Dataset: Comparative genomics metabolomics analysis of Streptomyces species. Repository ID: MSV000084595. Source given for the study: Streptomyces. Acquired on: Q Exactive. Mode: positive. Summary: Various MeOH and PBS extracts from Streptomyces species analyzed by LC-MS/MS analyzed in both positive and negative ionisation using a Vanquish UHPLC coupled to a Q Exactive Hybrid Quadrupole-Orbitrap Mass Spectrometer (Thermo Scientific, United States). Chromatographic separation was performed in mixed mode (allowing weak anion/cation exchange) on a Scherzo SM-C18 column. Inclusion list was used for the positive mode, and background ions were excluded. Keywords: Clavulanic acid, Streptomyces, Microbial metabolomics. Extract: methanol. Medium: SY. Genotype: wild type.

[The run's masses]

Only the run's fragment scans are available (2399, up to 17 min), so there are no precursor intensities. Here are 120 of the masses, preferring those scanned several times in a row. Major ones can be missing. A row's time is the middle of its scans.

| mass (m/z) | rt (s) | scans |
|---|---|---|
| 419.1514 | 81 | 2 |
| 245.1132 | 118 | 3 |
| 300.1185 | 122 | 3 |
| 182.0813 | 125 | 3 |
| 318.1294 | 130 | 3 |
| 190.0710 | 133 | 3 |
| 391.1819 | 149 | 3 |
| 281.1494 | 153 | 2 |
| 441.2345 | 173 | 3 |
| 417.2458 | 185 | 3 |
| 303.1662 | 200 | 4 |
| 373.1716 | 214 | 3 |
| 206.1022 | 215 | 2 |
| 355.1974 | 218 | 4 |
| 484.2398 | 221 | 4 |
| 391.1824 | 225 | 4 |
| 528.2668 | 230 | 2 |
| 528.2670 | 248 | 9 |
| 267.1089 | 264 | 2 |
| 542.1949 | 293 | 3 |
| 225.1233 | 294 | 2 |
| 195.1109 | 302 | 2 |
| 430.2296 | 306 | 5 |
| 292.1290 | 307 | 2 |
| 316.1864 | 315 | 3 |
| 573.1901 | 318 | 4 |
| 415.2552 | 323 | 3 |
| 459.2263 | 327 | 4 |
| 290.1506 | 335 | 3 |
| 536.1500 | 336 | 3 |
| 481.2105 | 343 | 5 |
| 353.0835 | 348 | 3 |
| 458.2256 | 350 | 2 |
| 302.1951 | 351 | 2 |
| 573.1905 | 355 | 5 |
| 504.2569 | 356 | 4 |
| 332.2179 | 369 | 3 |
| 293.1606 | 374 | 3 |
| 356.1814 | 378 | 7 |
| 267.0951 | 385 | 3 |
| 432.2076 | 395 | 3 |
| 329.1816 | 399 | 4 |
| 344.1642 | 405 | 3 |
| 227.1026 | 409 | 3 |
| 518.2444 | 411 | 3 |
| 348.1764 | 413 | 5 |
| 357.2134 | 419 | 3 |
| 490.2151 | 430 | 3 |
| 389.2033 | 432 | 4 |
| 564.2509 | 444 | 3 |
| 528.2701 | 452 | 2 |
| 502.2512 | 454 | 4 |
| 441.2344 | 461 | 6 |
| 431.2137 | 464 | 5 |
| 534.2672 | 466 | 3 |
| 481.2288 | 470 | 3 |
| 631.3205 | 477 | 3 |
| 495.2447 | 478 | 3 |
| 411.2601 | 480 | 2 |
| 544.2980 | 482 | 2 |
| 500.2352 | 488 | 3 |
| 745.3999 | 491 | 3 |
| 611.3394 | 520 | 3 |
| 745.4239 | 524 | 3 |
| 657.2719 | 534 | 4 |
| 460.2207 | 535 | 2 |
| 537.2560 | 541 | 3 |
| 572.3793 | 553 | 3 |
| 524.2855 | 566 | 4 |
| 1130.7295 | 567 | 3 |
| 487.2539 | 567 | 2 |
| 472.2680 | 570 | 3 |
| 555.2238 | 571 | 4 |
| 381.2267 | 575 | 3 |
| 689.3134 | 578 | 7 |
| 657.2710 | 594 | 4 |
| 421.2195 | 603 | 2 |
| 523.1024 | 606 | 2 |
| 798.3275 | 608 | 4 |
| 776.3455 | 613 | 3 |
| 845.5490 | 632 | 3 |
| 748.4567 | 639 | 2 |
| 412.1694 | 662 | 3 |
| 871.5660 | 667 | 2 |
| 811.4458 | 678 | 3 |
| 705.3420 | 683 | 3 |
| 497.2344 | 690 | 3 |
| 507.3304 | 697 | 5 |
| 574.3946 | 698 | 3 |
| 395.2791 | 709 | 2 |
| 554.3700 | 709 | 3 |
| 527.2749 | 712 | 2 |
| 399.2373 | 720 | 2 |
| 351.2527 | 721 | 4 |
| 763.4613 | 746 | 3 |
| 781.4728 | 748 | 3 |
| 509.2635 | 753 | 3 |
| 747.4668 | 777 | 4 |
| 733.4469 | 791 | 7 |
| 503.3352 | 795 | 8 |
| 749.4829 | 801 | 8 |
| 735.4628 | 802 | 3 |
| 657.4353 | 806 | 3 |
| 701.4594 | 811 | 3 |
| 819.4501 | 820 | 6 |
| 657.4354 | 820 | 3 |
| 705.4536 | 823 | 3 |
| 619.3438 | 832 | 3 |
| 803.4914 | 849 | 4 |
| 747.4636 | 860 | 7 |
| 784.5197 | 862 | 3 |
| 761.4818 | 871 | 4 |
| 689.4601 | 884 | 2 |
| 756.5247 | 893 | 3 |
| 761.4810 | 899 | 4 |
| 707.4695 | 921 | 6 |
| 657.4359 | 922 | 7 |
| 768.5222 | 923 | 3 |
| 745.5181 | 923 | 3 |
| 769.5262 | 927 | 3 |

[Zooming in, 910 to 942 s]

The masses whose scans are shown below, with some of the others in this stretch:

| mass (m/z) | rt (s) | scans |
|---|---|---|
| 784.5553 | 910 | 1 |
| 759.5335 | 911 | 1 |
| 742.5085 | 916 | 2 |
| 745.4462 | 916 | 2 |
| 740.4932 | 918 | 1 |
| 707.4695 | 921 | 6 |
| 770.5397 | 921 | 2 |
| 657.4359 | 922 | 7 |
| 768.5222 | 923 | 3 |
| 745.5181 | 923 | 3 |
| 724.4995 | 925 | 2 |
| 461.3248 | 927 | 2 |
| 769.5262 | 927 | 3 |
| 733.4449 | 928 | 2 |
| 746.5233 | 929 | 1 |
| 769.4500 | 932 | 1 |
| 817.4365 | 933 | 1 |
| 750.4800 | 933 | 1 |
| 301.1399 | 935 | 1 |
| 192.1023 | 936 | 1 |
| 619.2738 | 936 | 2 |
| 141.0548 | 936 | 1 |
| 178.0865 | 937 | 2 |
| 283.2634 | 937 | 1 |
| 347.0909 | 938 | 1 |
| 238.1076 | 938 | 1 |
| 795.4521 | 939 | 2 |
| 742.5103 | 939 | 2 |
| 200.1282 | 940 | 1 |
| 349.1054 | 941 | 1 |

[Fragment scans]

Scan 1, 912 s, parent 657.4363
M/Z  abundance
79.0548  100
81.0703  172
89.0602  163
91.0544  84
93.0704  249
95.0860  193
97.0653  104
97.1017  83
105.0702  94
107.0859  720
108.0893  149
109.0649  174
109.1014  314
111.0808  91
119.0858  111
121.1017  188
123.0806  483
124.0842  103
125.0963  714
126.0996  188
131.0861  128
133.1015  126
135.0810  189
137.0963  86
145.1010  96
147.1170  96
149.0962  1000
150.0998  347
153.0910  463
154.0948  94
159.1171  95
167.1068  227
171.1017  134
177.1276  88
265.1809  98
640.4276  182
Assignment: Tentatively C=CC=CCCC1OC2CCC3(C)OC4C(O)CC5(C)OC(CCC=C(C)C(C)=CC=O)C(C)CC5OC4CC3OC2CCC1(C)O or a related isomer (C39H60O8, [M+H]+).
Annotated peaks:
- 79.0548 C6H7+
- 81.0703 C6H9+
- 91.0544 C7H7+
- 93.0704 C7H9+
- 95.0860 C7H11+
- 97.0653 C6H9O+
- 97.1017 C7H13+
- 105.0702 C8H9+
- 107.0859 C8H11+
- 109.0649 C7H9O+
- 109.1014 C8H13+
- 111.0808 C7H11O+
- 119.0858 C9H11+
- 121.1017 C9H13+
- 123.0806 C8H11O+
- 125.0963 C8H13O+
- 131.0861 C10H11+
- 133.1015 C10H13+
- 135.0810 C9H11O+
- 137.0963 C9H13O+
- 145.1010 C11H13+
- 147.1170 C11H15+
- 149.0962 C10H13O+
- 153.0910 C9H13O2+
- 159.1171 C12H15+
- 167.1068 C10H15O2+
- 171.1017 C9H15O3+
- 177.1276 C12H17O+
- 265.1809 C16H25O3+
Possible structures for C39H60O8 [M+H]+ (probability):
- C=CC=CCCC1OC2CCC3(C)OC4C(O)CC5(C)OC(CCC=C(C)C(C)=CC=O)C(C)CC5OC4CC3OC2CCC1(C)O, p=15%
- C=CC=CCCC1CC(C)(O)CC2OC3CC4OC5CC(C)C(CCC=C(C)C(C)=CC=O)OC5(C)CC(O)C4OC3(C)CCC2O1, p=10%
- other, p=75%

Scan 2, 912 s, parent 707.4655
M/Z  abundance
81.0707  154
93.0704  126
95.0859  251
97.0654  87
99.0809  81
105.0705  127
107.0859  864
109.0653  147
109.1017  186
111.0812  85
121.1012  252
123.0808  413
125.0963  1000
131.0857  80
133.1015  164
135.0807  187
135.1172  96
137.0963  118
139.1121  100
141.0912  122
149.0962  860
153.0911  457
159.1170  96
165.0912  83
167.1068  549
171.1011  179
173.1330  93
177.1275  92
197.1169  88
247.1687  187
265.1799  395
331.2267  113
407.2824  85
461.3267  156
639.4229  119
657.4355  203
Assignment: Fragments with one fitting formula: 173.1330 C13H17+, 159.1170 C12H15+, 149.0962 C10H13O+, 141.0912 C8H13O2+, 139.1121 C9H15O+, 137.0963 C9H13O+, 135.1172 C10H15+, 135.0807 C9H11O+, 133.1015 C10H13+, 131.0857 C10H11+, 125.0963 C8H13O+, 123.0808 C8H11O+, 121.1012 C9H13+, 109.1017 C8H13+, 109.0653 C7H9O+, 107.0859 C8H11+, 105.0705 C8H9+, 99.0809 C6H11O+, 97.0654 C6H9O+, 95.0859 C7H11+, 93.0704 C7H9+. Formula candidates: C40H68O8P+, score 0.38. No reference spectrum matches.

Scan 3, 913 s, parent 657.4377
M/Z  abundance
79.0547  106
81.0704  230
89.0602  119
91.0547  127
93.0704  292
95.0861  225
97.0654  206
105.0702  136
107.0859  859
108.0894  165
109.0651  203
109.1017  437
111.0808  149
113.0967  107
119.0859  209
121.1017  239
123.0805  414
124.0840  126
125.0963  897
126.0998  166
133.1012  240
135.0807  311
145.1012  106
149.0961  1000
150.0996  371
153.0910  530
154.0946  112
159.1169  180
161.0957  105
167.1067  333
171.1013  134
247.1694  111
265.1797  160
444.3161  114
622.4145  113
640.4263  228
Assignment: Tentatively C=CC=CCCC1OC2CCC3(C)OC4C(O)CC5(C)OC(CCC=C(C)C(C)=CC=O)C(C)CC5OC4CC3OC2CCC1(C)O or a related isomer (C39H60O8, [M+H]+).
Annotated peaks:
- 79.0547 C6H7+
- 81.0704 C6H9+
- 91.0547 C7H7+
- 93.0704 C7H9+
- 95.0861 C7H11+
- 97.0654 C6H9O+
- 105.0702 C8H9+
- 107.0859 C8H11+
- 109.0651 C7H9O+
- 109.1017 C8H13+
- 111.0808 C7H11O+
- 113.0967 C7H13O+
- 119.0859 C9H11+
- 121.1017 C9H13+
- 123.0805 C8H11O+
- 125.0963 C8H13O+
- 133.1012 C10H13+
- 135.0807 C9H11O+
- 145.1012 C11H13+
- 149.0961 C10H13O+
- 153.0910 C9H13O2+
- 159.1169 C12H15+
- 161.0957 C11H13O+
- 167.1067 C10H15O2+
- 171.1013 C9H15O3+
- 247.1694 C16H23O2+
- 265.1797 C16H25O3+
Possible structures for C39H60O8 [M+H]+ (probability):
- C=CC=CCCC1OC2CCC3(C)OC4C(O)CC5(C)OC(CCC=C(C)C(C)=CC=O)C(C)CC5OC4CC3OC2CCC1(C)O, p=15%
- C=CC=CCCC1CC(C)(O)CC2OC3CC4OC5CC(C)C(CCC=C(C)C(C)=CC=O)OC5(C)CC(O)C4OC3(C)CCC2O1, p=10%
- other, p=75%

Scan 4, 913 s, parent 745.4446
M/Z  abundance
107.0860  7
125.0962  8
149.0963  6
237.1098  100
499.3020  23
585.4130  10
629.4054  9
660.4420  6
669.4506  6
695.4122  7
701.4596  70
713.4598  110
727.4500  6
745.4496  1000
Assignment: Fragments with one fitting formula: 149.0963 C10H13O+, 125.0962 C8H13O+, 107.0860 C8H11+. No formula scored well. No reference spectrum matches.

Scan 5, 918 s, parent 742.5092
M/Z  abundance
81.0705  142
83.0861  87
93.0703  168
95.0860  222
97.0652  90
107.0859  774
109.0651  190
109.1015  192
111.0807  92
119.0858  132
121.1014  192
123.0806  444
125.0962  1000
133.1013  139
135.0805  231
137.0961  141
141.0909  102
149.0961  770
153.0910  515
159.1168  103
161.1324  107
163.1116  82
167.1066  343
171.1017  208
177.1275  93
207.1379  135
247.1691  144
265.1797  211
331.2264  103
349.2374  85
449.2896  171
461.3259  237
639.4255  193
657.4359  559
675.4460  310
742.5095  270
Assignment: Tentatively Nigericin, COC1CC(CC2CCC(C)C(C(C)C(=O)O)O2)OC2(OC(C)(C3CCC(C)(C4OC(C5OC(O)(CO)C(C)CC5C)CC4C)O3)CC2C)C1C (C40H68O11, [M+NH4]+).
Annotated peaks:
- 81.0705 C6H9+
- 83.0861 C6H11+
- 93.0703 C7H9+
- 95.0860 C7H11+
- 97.0652 C6H9O+
- 107.0859 C8H11+
- 109.0651 C7H9O+
- 109.1015 C8H13+
- 111.0807 C7H11O+
- 119.0858 C9H11+
- 121.1014 C9H13+
- 123.0806 C8H11O+
- 125.0962 C8H13O+
- 133.1013 C10H13+
- 135.0805 C9H11O+
- 137.0961 C9H13O+
- 141.0909 C8H13O2+
- 149.0961 C10H13O+
- 153.0910 C9H13O2+
- 159.1168 C12H15+
- 161.1324 C12H17+
- 163.1116 C11H15O+
- 167.1066 C10H15O2+
- 171.1017 C9H15O3+
- 177.1275 C12H17O+
- 207.1379 C13H19O2+
- 247.1691 C16H23O2+
- 265.1797 C16H25O3+
- 349.2374 C21H33O4+
- 449.2896 C26H41O6+
- 461.3259 C28H45O5+
- 639.4255 C39H59O7+
- 657.4359 C39H61O8+
- 675.4460 C39H63O9+
- 742.5095 C40H72NO11+ precursor
Possible structures for C40H68O11 [M+NH4]+ (probability):
- Nigericin, COC1CC(CC2CCC(C)C(C(C)C(=O)O)O2)OC2(OC(C)(C3CCC(C)(C4OC(C5OC(O)(CO)C(C)CC5C)CC4C)O3)CC2C)C1C, p=53%
- Abierixin, COC1CC(CC(O)CCC(C)C=C(C)C(=O)O)OC2(OC(C)(C3CCC(C)(C4OC(C5OC(O)(CO)C(C)CC5C)CC4C)O3)CC2C)C1C, p=12%
- CC1CC(C)C(O)(CO)OC1C1CC(C)C(C2(C)CCC(C3(C)CC(C)C4(OC(CC5CCC(C)C(C(C)C(=O)O)O5)CC(CO)C4C)O3)O2)O1, p=4%
- other, p=31%

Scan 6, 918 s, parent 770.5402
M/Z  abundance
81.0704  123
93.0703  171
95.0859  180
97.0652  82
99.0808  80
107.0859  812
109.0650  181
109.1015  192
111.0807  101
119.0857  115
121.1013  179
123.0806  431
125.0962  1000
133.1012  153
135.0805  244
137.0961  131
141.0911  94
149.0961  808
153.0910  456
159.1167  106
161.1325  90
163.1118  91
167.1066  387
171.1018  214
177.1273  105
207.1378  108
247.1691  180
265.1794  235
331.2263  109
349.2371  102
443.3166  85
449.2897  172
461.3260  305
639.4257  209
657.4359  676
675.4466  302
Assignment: C42H76NO11+; most likely C42H72O11 as [M+NH4]+. No structure assigned.
Annotated peaks:
- 81.0704 C6H9+
- 93.0703 C7H9+
- 95.0859 C7H11+
- 97.0652 C6H9O+
- 99.0808 C6H11O+
- 107.0859 C8H11+
- 109.0650 C7H9O+
- 109.1015 C8H13+
- 111.0807 C7H11O+
- 119.0857 C9H11+
- 121.1013 C9H13+
- 123.0806 C8H11O+
- 125.0962 C8H13O+
- 133.1012 C10H13+
- 135.0805 C9H11O+
- 137.0961 C9H13O+
- 141.0911 C8H13O2+
- 149.0961 C10H13O+
- 153.0910 C9H13O2+
- 159.1167 C12H15+
- 161.1325 C12H17+
- 163.1118 C11H15O+
- 167.1066 C10H15O2+
- 171.1018 C9H15O3+
- 177.1273 C12H17O+
- 207.1378 C13H19O2+
- 247.1691 C16H23O2+
- 265.1794 C16H25O3+
- 349.2371 C21H33O4+
- 449.2897 C26H41O6+
- 461.3260 C28H45O5+
- 639.4257 C39H59O7+
- 657.4359 C39H61O8+
- 675.4466 C39H63O9+

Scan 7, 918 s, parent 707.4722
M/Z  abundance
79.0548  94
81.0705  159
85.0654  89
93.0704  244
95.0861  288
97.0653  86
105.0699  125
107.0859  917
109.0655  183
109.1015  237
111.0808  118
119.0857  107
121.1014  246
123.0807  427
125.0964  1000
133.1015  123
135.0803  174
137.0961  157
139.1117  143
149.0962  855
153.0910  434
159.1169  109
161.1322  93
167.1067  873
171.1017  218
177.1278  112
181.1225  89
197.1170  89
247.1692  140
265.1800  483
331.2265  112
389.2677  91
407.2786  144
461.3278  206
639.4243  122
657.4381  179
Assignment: Appears at about the same time as scan 5, and the two masses fit one molecule, C40H68O11, as [M+NH4]+ there and [M+H-H2O]+ here. That would make the ion C40H67O10+.
Annotated peaks:
- 79.0548 C6H7+
- 81.0705 C6H9+
- 85.0654 C5H9O+
- 93.0704 C7H9+
- 95.0861 C7H11+
- 97.0653 C6H9O+
- 105.0699 C8H9+
- 107.0859 C8H11+
- 109.0655 C7H9O+
- 109.1015 C8H13+
- 111.0808 C7H11O+
- 119.0857 C9H11+
- 121.1014 C9H13+
- 123.0807 C8H11O+
- 125.0964 C8H13O+
- 133.1015 C10H13+
- 135.0803 C9H11O+
- 137.0961 C9H13O+
- 139.1117 C9H15O+
- 149.0962 C10H13O+
- 153.0910 C9H13O2+
- 159.1169 C12H15+
- 161.1322 C12H17+
- 167.1067 C10H15O2+
- 171.1017 C9H15O3+
- 177.1278 C12H17O+
- 181.1225 C11H17O2+
- 197.1170 C11H17O3+
- 247.1692 C16H23O2+
- 265.1800 C16H25O3+
- 331.2265 C21H31O3+
- 461.3278 C28H45O5+
- 657.4381 C39H61O8+

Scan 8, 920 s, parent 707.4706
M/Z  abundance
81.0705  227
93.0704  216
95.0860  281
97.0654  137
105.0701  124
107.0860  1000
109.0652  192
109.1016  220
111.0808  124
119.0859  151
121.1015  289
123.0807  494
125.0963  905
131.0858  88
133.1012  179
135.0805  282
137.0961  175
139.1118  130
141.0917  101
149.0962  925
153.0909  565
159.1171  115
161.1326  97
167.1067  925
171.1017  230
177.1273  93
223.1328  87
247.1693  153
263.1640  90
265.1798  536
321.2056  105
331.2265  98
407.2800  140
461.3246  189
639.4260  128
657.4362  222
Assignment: Appears at about the same time as scan 5, and together they fit one molecule, C40H68O11, as [M+NH4]+ there and [M+H-H2O]+ here. So this ion is probably C40H67O10+.
Annotated peaks:
- 81.0705 C6H9+
- 93.0704 C7H9+
- 95.0860 C7H11+
- 97.0654 C6H9O+
- 105.0701 C8H9+
- 107.0860 C8H11+
- 109.0652 C7H9O+
- 109.1016 C8H13+
- 111.0808 C7H11O+
- 119.0859 C9H11+
- 121.1015 C9H13+
- 123.0807 C8H11O+
- 125.0963 C8H13O+
- 131.0858 C10H11+
- 133.1012 C10H13+
- 135.0805 C9H11O+
- 137.0961 C9H13O+
- 139.1118 C9H15O+
- 141.0917 C8H13O2+
- 149.0962 C10H13O+
- 153.0909 C9H13O2+
- 159.1171 C12H15+
- 161.1326 C12H17+
- 167.1067 C10H15O2+
- 171.1017 C9H15O3+
- 177.1273 C12H17O+
- 223.1328 C13H19O3+
- 247.1693 C16H23O2+
- 263.1640 C16H23O3+
- 265.1798 C16H25O3+
- 331.2265 C21H31O3+
- 407.2800 C24H39O5+
- 639.4260 C39H59O7+
- 657.4362 C39H61O8+

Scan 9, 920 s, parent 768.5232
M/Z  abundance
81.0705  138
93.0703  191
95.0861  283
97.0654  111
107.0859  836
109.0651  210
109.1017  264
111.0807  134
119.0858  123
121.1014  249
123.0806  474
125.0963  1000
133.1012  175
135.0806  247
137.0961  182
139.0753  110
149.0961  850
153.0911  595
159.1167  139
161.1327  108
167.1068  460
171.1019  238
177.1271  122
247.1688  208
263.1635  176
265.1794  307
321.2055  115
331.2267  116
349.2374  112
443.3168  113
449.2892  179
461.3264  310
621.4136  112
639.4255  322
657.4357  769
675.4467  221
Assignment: Fragments with one fitting formula: 171.1019 C9H15O3+, 161.1327 C12H17+, 159.1167 C12H15+, 149.0961 C10H13O+, 137.0961 C9H13O+, 135.0806 C9H11O+, 133.1012 C10H13+, 125.0963 C8H13O+, 123.0806 C8H11O+, 121.1014 C9H13+, 119.0858 C9H11+, 111.0807 C7H11O+, 109.1017 C8H13+, 109.0651 C7H9O+, 107.0859 C8H11+, 97.0654 C6H9O+, 95.0861 C7H11+, 93.0703 C7H9+, 81.0705 C6H9+. No formula scored well. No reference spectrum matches.

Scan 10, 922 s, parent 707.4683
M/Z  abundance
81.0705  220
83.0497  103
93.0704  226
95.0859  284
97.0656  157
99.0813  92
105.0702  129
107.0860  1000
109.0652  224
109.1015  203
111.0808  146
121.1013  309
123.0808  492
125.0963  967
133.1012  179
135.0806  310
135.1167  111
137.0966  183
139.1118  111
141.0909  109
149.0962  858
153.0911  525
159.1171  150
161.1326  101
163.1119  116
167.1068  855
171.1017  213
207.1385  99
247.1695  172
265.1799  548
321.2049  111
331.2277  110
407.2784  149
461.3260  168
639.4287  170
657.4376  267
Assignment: Comes out with scan 5, and together they fit one molecule, C40H68O11, as [M+NH4]+ there and [M+H-H2O]+ here. Going by this scan only: Fragments with one fitting formula: 171.1017 C9H15O3+, 163.1119 C11H15O+, 161.1326 C12H17+, 159.1171 C12H15+, 149.0962 C10H13O+, 141.0909 C8H13O2+, 139.1118 C9H15O+, 137.0966 C9H13O+, 135.1167 C10H15+, 135.0806 C9H11O+, 133.1012 C10H13+, 125.0963 C8H13O+, 123.0808 C8H11O+, 121.1013 C9H13+, 111.0808 C7H11O+, 109.1015 C8H13+, 109.0652 C7H9O+, 107.0860 C8H11+, 105.0702 C8H9+, 95.0859 C7H11+, 93.0704 C7H9+, 83.0497 C5H7O+, 81.0705 C6H9+. No formula scored well. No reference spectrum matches.

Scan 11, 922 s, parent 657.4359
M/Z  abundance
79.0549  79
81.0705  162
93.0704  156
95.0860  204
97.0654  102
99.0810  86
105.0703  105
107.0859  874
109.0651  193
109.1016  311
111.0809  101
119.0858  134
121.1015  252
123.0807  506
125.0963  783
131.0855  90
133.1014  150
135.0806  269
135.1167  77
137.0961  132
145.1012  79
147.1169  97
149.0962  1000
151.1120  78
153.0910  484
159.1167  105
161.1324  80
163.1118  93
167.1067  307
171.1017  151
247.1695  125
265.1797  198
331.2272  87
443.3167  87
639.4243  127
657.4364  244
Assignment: Ion formula probably C39H61O8+.
Annotated peaks:
- 79.0549 C6H7+
- 81.0705 C6H9+
- 93.0704 C7H9+
- 95.0860 C7H11+
- 97.0654 C6H9O+
- 99.0810 C6H11O+
- 105.0703 C8H9+
- 107.0859 C8H11+
- 109.0651 C7H9O+
- 109.1016 C8H13+
- 111.0809 C7H11O+
- 119.0858 C9H11+
- 121.1015 C9H13+
- 123.0807 C8H11O+
- 125.0963 C8H13O+
- 131.0855 C10H11+
- 133.1014 C10H13+
- 135.0806 C9H11O+
- 135.1167 C10H15+
- 137.0961 C9H13O+
- 145.1012 C11H13+
- 147.1169 C11H15+
- 149.0962 C10H13O+
- 151.1120 C10H15O+
- 153.0910 C9H13O2+
- 159.1167 C12H15+
- 161.1324 C12H17+
- 163.1118 C11H15O+
- 167.1067 C10H15O2+
- 171.1017 C9H15O3+
- 247.1695 C16H23O2+
- 265.1797 C16H25O3+
- 331.2272 C21H31O3+
- 443.3167 C28H43O4+
- 657.4364 C39H61O8+ precursor

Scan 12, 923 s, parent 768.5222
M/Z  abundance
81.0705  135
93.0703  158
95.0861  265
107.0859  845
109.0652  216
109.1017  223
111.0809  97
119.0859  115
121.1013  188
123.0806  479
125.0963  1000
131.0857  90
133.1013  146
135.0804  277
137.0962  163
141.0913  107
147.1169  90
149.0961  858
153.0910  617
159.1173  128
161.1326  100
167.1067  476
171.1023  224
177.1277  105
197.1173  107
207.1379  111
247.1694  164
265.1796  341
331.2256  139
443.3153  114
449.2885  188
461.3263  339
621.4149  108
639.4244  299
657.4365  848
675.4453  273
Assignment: Fragments with one fitting formula: 171.1023 C9H15O3+, 161.1326 C12H17+, 159.1173 C12H15+, 149.0961 C10H13O+, 147.1169 C11H15+, 141.0913 C8H13O2+, 137.0962 C9H13O+, 135.0804 C9H11O+, 133.1013 C10H13+, 131.0857 C10H11+, 125.0963 C8H13O+, 123.0806 C8H11O+, 121.1013 C9H13+, 119.0859 C9H11+, 111.0809 C7H11O+, 109.1017 C8H13+, 109.0652 C7H9O+, 107.0859 C8H11+, 95.0861 C7H11+, 93.0703 C7H9+, 81.0705 C6H9+. No formula scored well. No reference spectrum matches.

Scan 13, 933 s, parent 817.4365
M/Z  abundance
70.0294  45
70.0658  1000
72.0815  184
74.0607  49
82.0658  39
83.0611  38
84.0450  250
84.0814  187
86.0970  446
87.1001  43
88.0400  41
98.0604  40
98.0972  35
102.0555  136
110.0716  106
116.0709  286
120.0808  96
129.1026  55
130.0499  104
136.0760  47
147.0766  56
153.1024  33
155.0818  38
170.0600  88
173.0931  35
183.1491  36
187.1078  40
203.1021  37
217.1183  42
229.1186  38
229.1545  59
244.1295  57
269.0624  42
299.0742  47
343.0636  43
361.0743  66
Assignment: Fragments with one fitting formula: 147.0766 C5H11N2O3+, 130.0499 C5H8NO3+, 129.1026 C6H13N2O+, 120.0808 C8H10N+, 116.0709 C5H10NO2+, 110.0716 C5H8N3+, 102.0555 C4H8NO2+, 86.0970 C5H12N+, 84.0814 C5H10N+, 84.0450 C4H6NO+. Often a marker: 86.0970 (leucine or isoleucine immonium), 84.0814 (lysine or pipecolate immonium), 84.0450 (glutamate or glutamine fragment); isomers are possible. No formula scored well. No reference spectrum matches.

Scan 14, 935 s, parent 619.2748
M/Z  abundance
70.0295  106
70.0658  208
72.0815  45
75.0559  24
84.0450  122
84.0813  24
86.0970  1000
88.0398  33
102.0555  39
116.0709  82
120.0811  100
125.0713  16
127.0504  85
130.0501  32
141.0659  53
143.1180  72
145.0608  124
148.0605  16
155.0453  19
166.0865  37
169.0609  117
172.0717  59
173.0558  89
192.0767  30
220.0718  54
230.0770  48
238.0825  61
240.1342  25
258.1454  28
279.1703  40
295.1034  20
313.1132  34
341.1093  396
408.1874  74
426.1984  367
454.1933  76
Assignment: Fragments with one fitting formula: 173.0558 C6H9N2O4+, 172.0717 C6H10N3O3+, 169.0609 C7H9N2O3+, 145.0608 C5H9N2O3+, 143.1180 C7H15N2O+, 141.0659 C6H9N2O2+, 127.0504 C5H7N2O2+, 120.0811 C8H10N+, 116.0709 C5H10NO2+, 86.0970 C5H12N+, 84.0450 C4H6NO+. Often a marker: 86.0970 (leucine or isoleucine immonium); isomers are possible. No formula scored well. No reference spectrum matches.

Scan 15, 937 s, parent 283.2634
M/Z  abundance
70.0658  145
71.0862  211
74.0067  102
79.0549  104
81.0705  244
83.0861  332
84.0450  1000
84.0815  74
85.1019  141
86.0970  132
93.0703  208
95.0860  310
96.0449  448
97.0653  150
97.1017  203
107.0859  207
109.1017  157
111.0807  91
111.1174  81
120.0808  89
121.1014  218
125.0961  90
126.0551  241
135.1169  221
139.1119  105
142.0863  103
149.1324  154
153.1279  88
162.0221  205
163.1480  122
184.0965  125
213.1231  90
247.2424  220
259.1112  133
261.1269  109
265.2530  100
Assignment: Neutral losses: H2O to 265.2530, 2 H2O to 247.2424. Fragments with one fitting formula: 153.1279 C10H17O+, 139.1119 C9H15O+, 125.0961 C8H13O+, 111.1174 C8H15+, 111.0807 C7H11O+, 109.1017 C8H13+, 97.1017 C7H13+, 97.0653 C6H9O+, 95.0860 C7H11+, 83.0861 C6H11+. No formula scored well. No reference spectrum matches.

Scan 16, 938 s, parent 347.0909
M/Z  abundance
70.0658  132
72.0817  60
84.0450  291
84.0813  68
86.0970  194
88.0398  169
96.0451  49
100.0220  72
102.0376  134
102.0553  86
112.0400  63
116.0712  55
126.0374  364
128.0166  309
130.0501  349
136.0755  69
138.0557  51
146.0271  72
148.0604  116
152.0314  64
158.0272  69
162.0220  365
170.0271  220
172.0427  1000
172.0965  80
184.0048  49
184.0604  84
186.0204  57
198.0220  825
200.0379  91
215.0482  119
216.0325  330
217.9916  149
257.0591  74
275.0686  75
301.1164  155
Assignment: Ion formula probably C13H19N2O7S+.
Annotated peaks:
- 70.0658 C4H8N+
- 72.0817 C4H10N+
- 84.0450 C4H6NO+
- 84.0813 C5H10N+
- 86.0970 C5H12N+
- 88.0398 C3H6NO2+
- 96.0451 C5H6NO+
- 100.0220 C4H6NS+
- 102.0376 C4H8NS+
- 102.0553 C4H8NO2+
- 112.0400 C5H6NO2+
- 116.0712 C5H10NO2+
- 126.0374 C6H8NS+
- 128.0166 C5H6NOS+
- 130.0501 C5H8NO3+
- 136.0755 C8H10NO+
- 138.0557 C7H8NO2+
- 146.0271 C5H8NO2S+
- 148.0604 C5H10NO4+
- 158.0272 C6H8NO2S+
- 162.0220 C5H8NO3S+
- 170.0271 C7H8NO2S+
- 172.0427 C7H10NO2S+
- 172.0965 C8H14NO3+
- 184.0604 C8H10NO4+
- 198.0220 C8H8NO3S+
- 200.0379 C8H10NO3S+
- 215.0482 C8H11N2O3S+
- 216.0325 C8H10NO4S+
- 257.0591 C10H13N2O4S+ loss of C3H6O3
- 301.1164 C13H19NO7+•

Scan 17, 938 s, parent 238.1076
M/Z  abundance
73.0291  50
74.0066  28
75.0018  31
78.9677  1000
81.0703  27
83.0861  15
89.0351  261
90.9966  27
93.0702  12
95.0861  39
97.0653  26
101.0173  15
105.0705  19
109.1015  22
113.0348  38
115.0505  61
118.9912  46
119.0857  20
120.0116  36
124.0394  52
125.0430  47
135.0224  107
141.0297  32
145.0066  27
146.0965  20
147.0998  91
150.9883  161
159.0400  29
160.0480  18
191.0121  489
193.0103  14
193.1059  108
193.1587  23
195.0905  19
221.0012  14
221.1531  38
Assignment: Fragments with one fitting formula: 124.0394 C6H6NO2+, 115.0505 C4H7N2O2+. No formula scored well. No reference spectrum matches.

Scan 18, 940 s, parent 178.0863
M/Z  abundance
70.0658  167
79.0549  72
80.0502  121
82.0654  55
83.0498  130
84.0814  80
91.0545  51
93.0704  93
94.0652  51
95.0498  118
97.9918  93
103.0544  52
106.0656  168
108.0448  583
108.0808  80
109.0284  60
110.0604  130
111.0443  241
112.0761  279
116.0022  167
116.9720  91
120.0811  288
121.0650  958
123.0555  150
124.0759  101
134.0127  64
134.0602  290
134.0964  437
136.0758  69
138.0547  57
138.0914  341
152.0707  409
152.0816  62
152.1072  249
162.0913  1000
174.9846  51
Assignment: The ion is C10H12NO2+.
Annotated peaks:
- 70.0658 C4H8N+
- 79.0549 C6H7+ loss of C4H5NO2
- 80.0502 C5H6N+ loss of C5H6O2
- 82.0654 C5H8N+ loss of C5H4O2
- 83.0498 C5H7O+ loss of C5H5NO
- 91.0545 C7H7+ loss of C3H5NO2
- 93.0704 C7H9+ loss of C3H3NO2
- 94.0652 C6H8N+ loss of C4H4O2
- 95.0498 C6H7O+ loss of C4H5NO
- 103.0544 C8H7+ loss of C2H5NO2
- 106.0656 C7H8N+ loss of C3H4O2
- 108.0448 C6H6NO+ loss of C4H6O
- 108.0808 C7H10N+ loss of C3H2O2
- 109.0284 C6H5O2+ loss of C4H7N
- 110.0604 C6H8NO+ loss of C4H4O
- 111.0443 C6H7O2+ loss of C4H5N
- 112.0761 C6H10NO+ loss of C4H2O
- 120.0811 C8H10N+ loss of C2H2O2
- 121.0650 C8H9O+ loss of C2H3NO
- 124.0759 C7H10NO+ loss of C3H2O
- 134.0602 C8H8NO+ loss of C2H4O
- 134.0964 C9H12N+ loss of CO2
- 136.0758 C8H10NO+ loss of C2H2O
- 138.0547 C7H8NO2+ loss of C3H4
- 152.0707 C8H10NO2+ loss of C2H2

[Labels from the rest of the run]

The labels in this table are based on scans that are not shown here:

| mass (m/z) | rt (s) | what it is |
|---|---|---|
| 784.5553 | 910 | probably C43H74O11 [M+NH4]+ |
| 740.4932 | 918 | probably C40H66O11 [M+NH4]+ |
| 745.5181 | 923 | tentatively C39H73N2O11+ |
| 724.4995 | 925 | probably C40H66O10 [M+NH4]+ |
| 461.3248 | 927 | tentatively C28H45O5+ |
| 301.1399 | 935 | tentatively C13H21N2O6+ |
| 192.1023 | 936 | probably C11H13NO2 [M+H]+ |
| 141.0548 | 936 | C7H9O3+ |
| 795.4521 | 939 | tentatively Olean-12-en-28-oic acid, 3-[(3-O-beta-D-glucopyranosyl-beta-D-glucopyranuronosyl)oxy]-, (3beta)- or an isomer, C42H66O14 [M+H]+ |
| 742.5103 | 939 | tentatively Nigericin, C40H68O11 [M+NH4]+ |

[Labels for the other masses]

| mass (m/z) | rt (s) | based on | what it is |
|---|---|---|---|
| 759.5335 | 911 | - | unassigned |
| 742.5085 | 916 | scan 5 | tentatively Nigericin, C40H68O11 [M+NH4]+ |
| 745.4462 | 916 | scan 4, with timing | probably [M+Na]+ of the molecule that gives 740.4932 (C40H66O11) |
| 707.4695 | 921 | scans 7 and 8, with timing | probably [M+H-H2O]+ of the molecule that gives 742.5085 (tentatively Nigericin) |
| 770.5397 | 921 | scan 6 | probably C42H72O11 [M+NH4]+ |
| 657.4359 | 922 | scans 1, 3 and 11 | tentatively C=CC=CCCC1OC2CCC3(C)OC4C(O)CC5(C)OC(CCC=C(C)C(C)=CC=O)C(C)CC5OC4CC3OC2CCC1(C)O or an isomer, C39H60O8 [M+H]+ |
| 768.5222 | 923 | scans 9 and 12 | unassigned |
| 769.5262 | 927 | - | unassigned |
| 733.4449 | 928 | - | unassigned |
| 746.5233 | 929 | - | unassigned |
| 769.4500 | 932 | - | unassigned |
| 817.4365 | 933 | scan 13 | unassigned |
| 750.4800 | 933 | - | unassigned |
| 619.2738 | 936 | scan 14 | unassigned |
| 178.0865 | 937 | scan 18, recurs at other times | C10H12NO2+ (perhaps background, or a peak's tail) |
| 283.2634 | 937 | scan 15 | unassigned |
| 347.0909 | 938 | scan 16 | tentatively C13H19N2O7S+ |
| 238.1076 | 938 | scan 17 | unassigned |
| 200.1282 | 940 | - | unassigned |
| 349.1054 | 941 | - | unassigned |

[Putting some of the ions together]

- At 916 s, 2 masses probably come from one molecule, tentatively Nigericin (C40H68O11): 742.5085 [M+NH4]+ and 707.4695 [M+H-H2O]+.
- At 918 s, 2 masses probably come from one molecule, C40H66O11: 740.4932 [M+NH4]+ and 745.4462 [M+Na]+.